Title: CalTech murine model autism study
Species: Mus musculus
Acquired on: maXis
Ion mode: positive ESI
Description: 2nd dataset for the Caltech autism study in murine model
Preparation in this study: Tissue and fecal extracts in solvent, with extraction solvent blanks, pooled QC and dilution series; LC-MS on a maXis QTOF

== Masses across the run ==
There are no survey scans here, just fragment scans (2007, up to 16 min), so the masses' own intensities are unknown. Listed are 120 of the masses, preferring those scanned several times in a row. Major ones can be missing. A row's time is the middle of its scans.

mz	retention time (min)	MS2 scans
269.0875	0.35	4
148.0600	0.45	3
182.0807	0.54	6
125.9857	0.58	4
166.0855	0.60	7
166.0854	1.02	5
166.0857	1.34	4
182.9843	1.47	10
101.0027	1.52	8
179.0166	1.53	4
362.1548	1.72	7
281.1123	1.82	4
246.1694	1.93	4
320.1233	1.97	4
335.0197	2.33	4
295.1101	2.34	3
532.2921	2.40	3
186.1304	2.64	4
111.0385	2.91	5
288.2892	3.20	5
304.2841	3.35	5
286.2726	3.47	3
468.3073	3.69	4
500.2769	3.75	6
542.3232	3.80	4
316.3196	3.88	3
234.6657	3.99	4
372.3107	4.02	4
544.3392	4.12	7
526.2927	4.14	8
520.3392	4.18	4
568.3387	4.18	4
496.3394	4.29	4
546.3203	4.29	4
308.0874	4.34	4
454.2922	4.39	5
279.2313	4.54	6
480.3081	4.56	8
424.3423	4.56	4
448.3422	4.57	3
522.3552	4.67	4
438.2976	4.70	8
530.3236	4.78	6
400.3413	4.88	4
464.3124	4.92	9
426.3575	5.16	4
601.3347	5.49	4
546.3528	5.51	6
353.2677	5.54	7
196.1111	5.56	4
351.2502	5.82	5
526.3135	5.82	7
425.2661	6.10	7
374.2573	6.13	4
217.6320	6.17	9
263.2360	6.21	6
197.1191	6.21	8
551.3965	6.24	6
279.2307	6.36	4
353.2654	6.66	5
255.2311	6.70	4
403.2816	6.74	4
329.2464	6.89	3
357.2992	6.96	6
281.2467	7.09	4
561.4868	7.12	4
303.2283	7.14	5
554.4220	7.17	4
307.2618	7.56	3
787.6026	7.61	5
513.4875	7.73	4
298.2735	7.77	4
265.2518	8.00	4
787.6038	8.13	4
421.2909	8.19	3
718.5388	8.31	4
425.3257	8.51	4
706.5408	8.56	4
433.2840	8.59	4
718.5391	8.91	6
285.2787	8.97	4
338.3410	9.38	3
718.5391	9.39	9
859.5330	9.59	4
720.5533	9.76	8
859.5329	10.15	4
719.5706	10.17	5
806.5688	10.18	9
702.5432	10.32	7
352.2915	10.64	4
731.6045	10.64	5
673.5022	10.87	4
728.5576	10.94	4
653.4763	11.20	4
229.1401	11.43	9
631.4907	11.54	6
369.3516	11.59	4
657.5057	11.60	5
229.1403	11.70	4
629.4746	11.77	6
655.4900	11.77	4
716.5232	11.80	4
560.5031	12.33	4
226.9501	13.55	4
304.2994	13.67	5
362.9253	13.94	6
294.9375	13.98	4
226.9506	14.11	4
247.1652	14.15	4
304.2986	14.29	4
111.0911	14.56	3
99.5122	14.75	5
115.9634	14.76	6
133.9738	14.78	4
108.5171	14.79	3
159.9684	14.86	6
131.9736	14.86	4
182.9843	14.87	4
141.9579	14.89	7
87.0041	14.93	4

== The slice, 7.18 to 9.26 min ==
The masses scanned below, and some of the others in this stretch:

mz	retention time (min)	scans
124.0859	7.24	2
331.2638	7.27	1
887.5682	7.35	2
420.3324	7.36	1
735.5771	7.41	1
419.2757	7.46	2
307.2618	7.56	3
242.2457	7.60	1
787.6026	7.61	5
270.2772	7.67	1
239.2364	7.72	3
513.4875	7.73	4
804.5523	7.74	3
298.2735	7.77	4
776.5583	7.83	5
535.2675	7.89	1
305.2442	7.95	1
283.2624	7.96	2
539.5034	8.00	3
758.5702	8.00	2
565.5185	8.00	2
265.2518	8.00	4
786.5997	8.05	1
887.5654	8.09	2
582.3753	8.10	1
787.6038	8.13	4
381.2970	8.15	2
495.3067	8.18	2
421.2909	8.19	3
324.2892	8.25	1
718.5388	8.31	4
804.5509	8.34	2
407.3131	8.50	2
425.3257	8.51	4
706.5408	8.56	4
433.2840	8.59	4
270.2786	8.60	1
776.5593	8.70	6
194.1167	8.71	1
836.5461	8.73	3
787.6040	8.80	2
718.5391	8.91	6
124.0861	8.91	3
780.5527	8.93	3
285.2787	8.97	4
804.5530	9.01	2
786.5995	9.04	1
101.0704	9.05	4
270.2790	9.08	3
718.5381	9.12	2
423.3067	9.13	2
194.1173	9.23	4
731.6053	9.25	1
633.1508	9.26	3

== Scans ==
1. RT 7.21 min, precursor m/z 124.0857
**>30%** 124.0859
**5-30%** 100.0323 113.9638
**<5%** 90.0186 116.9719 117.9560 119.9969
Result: Tentative composition C6H10N3+. A better scan would help confirm this.

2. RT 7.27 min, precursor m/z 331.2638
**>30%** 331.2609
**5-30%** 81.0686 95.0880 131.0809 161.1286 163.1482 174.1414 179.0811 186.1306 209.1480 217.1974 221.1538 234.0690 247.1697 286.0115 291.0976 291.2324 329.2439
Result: Tentative composition C22H35O2+.

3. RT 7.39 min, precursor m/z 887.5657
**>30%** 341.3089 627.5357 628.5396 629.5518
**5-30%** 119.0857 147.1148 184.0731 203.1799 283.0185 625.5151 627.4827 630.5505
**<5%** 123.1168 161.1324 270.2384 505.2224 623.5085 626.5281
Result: C47H84O13P+; most likely C47H83O13P as [M+H]+. No structure assigned.

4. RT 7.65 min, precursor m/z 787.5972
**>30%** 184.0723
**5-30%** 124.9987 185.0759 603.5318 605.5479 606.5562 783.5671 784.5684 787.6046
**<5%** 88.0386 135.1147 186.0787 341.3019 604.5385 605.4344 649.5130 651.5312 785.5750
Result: Tentative composition C44H85NO8P+. What was isolated is the M+1 isotope of that ion.

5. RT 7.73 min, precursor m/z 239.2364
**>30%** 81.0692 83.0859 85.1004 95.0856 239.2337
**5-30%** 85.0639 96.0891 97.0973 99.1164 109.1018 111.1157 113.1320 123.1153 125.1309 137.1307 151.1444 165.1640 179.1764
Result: Composition C16H31O+; not identified further. Class: Fatty Acyls. May be an in-source fragment.

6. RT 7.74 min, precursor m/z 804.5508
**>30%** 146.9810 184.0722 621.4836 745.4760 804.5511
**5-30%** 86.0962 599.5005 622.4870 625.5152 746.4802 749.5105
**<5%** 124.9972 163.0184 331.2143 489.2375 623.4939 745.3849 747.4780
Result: Composition C44H80NNaO8P+; not identified further. Class: Glycerophospholipids.

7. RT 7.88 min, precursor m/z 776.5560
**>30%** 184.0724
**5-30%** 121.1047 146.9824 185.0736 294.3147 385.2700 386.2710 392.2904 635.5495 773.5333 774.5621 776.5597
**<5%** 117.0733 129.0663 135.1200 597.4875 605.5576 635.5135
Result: Assigned product ions: 294.3147 C20H40N+, 184.0724 C5H15NO4P+. Composition C45H79NO7P+; not identified further.

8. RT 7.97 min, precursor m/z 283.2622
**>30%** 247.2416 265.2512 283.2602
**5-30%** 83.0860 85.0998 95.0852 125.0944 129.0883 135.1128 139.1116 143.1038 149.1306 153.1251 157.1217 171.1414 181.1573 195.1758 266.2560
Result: Composition C18H35O2+; not identified further.

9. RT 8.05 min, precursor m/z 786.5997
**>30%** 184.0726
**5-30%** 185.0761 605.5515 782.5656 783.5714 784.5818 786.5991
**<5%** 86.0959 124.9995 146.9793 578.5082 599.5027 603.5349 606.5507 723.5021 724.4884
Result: Assigned ions: 605.5515 C39H73O4+, 184.0726 C5H15NO4P+, 124.9995 C2H6O4P+. Composition C44H85NO8P+; not identified further.

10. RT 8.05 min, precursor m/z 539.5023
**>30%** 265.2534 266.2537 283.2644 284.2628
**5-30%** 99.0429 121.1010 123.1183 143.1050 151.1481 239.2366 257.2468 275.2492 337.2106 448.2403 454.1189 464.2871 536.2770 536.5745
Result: Composition C34H67O4+; not identified further.

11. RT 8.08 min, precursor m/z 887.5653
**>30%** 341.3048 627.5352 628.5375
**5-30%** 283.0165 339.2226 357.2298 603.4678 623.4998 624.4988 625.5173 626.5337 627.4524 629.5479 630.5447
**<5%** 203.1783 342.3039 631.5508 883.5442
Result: Peaks explained: 629.5479 C41H73O4+, 627.5352 C41H71O4+, 341.3048 C21H41O3+. C47H84O13P+; most likely C47H83O13P as [M+H]+. No structure assigned.

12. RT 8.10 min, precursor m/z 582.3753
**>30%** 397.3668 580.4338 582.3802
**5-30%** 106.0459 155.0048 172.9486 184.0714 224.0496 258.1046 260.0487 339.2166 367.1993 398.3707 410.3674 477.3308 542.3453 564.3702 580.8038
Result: Peaks explained: 542.3453 C25H53NO9P+, 477.3308 C25H50O6P+, 397.3668 C25H49O3+. Composition C28H57NO9P+; not identified further. Class: Glycerophospholipids.

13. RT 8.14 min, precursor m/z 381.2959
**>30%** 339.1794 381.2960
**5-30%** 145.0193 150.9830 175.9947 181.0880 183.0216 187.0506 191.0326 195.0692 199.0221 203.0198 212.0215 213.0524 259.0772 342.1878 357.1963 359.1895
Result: Composition C21H42NaO4+; not identified further. Another ion of the same compound would help confirm this. Much of the strong signal is not assigned to this ion.

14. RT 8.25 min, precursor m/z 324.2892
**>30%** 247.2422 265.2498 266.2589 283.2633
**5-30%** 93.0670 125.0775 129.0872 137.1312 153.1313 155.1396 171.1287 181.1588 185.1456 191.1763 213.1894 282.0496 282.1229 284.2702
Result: Composition C20H38NO2+; not identified further.

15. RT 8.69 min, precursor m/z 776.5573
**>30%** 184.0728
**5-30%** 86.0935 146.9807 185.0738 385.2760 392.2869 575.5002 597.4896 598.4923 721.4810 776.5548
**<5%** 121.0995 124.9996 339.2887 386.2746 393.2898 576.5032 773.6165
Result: Tentative composition C45H79NO7P+.

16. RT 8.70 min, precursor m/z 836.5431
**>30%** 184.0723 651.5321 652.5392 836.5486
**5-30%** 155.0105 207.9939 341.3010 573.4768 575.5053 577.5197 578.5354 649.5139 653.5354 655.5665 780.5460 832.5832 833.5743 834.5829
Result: Peaks explained: 655.5665 C43H75O4+, 577.5197 C37H69O4+, 184.0723 C5H15NO4P+. C46H79NO10P+; most likely C46H78NO10P as [M+H]+. No structure assigned.

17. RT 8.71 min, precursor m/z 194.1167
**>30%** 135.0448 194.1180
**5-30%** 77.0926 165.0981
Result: Composition C11H16NO2+; not identified further.

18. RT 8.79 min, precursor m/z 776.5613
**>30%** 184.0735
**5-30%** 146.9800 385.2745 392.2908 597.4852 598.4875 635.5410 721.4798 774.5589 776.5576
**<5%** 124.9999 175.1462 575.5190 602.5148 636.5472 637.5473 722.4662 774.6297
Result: Tentative composition C45H79NO7P+. Class: Glycerophospholipids.

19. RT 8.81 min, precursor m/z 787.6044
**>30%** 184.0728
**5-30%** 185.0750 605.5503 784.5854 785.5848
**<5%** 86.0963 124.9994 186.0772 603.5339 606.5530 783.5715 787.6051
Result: Composition C44H85NO8P+; not identified further. Class: Glycerophospholipids. What was isolated is the M+1 isotope of that ion.

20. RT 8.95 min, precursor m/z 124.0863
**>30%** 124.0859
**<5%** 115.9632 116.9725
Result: Tentative composition C6H10N3+. A better scan would help confirm this.

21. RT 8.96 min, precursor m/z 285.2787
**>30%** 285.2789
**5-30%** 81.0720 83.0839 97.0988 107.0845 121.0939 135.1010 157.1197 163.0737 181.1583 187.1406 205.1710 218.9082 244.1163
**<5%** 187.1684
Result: Fragments: 187.1684 C11H23O2+, 107.0845 C8H11+. Tentative composition C18H37O2+.

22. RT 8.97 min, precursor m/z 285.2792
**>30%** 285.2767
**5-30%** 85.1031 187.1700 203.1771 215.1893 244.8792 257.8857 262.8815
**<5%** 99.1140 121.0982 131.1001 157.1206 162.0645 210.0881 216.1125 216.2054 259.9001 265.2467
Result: Composition C18H37O2+; not identified further. A better scan would help confirm this.

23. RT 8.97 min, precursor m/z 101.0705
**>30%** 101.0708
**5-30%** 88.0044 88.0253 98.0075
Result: Tentative composition C4H9N2O+. A better scan would help confirm this.

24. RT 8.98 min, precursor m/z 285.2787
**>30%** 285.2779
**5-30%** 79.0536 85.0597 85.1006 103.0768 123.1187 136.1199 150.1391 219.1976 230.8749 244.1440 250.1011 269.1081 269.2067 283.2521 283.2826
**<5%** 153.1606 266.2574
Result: Assigned product ions: 85.1006 C6H13+, 79.0536 C6H7+. Tentative composition C18H37O2+.

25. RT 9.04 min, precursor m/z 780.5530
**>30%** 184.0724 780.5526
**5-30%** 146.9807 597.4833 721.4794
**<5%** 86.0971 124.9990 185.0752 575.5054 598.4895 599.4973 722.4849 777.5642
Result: Fragment formulas: 721.4794 C39H71NaO8P+, 146.9807 C2H5NaO4P+. Tentative composition C42H80NNaO8P+.

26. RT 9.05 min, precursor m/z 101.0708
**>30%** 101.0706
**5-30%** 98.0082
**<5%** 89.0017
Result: Tentative composition C4H9N2O+. A better scan would help confirm this.

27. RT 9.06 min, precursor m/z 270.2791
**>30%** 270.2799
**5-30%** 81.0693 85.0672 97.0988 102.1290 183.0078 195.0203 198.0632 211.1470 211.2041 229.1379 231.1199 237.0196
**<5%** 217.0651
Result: Neutral losses: C3H9N to 211.2041. Assigned ions: 211.2041 C14H27O+, 81.0693 C6H9+. Tentative composition C17H36NO+.

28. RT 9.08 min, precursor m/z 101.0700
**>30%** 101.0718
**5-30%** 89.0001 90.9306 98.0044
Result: Tentative composition C4H9N2O+. A better scan would help confirm this.

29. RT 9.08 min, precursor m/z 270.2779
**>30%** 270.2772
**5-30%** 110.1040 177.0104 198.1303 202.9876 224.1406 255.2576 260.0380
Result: Tentative composition C17H36NO+.

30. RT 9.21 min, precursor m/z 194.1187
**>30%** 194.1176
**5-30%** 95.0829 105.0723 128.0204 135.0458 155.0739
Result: Neutral losses: C3H9N to 135.0458. Tentative composition C11H16NO2+. A better scan would help confirm this.

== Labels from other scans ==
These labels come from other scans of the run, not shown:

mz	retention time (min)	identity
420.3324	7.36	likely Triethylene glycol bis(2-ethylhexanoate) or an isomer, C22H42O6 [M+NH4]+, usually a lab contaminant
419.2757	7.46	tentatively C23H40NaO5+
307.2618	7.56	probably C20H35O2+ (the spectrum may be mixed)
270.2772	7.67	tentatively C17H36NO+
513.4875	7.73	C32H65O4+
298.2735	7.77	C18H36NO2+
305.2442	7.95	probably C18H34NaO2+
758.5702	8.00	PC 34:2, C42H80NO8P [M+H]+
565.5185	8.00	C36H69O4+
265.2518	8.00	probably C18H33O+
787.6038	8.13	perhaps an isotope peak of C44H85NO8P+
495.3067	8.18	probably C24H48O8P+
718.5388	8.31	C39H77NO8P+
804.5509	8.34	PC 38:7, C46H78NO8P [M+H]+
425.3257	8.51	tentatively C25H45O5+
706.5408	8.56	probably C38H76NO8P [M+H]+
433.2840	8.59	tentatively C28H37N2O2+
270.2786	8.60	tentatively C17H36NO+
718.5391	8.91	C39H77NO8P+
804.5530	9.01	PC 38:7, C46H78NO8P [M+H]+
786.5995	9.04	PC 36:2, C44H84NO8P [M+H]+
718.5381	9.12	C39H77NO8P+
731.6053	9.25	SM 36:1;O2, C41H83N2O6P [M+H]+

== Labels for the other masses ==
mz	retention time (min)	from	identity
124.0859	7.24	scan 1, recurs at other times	tentatively C6H10N3+ (perhaps background, or a peak's tail)
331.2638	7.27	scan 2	tentatively C22H35O2+
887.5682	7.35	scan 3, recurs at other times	probably C47H83O13P [M+H]+ (perhaps background, or a peak's tail)
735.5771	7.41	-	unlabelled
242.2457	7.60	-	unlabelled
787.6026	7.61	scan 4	perhaps an isotope peak of C44H85NO8P+
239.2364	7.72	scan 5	C16H31O+
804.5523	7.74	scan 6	C44H80NNaO8P+
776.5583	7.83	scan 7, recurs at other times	C45H79NO7P+ (perhaps background, or a peak's tail)
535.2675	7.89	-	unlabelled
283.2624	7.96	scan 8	C18H35O2+
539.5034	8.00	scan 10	C34H67O4+
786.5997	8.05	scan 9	C44H85NO8P+
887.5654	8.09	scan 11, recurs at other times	probably C47H83O13P [M+H]+ (perhaps background, or a peak's tail)
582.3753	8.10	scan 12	C28H57NO9P+
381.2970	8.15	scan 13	probably C21H42NaO4+ (the spectrum may be mixed)
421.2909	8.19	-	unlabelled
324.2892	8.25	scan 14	C20H38NO2+
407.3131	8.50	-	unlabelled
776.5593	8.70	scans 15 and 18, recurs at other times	tentatively C45H79NO7P+ (perhaps background, or a peak's tail)
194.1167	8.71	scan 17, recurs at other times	C11H16NO2+ (perhaps background, or a peak's tail)
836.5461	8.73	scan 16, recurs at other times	probably C46H78NO10P [M+H]+ (perhaps background, or a peak's tail)
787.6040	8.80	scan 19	perhaps an isotope peak of C44H85NO8P+
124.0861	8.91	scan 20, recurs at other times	tentatively C6H10N3+ (perhaps background, or a peak's tail)
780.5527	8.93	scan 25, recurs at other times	tentatively C42H80NNaO8P+ (perhaps background, or a peak's tail)
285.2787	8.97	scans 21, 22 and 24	tentatively C18H37O2+
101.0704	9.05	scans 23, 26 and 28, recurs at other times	tentatively C4H9N2O+ (perhaps background, or a peak's tail)
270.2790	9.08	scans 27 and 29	tentatively C17H36NO+
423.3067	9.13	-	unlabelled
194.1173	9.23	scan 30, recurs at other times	tentatively C11H16NO2+ (perhaps background, or a peak's tail)
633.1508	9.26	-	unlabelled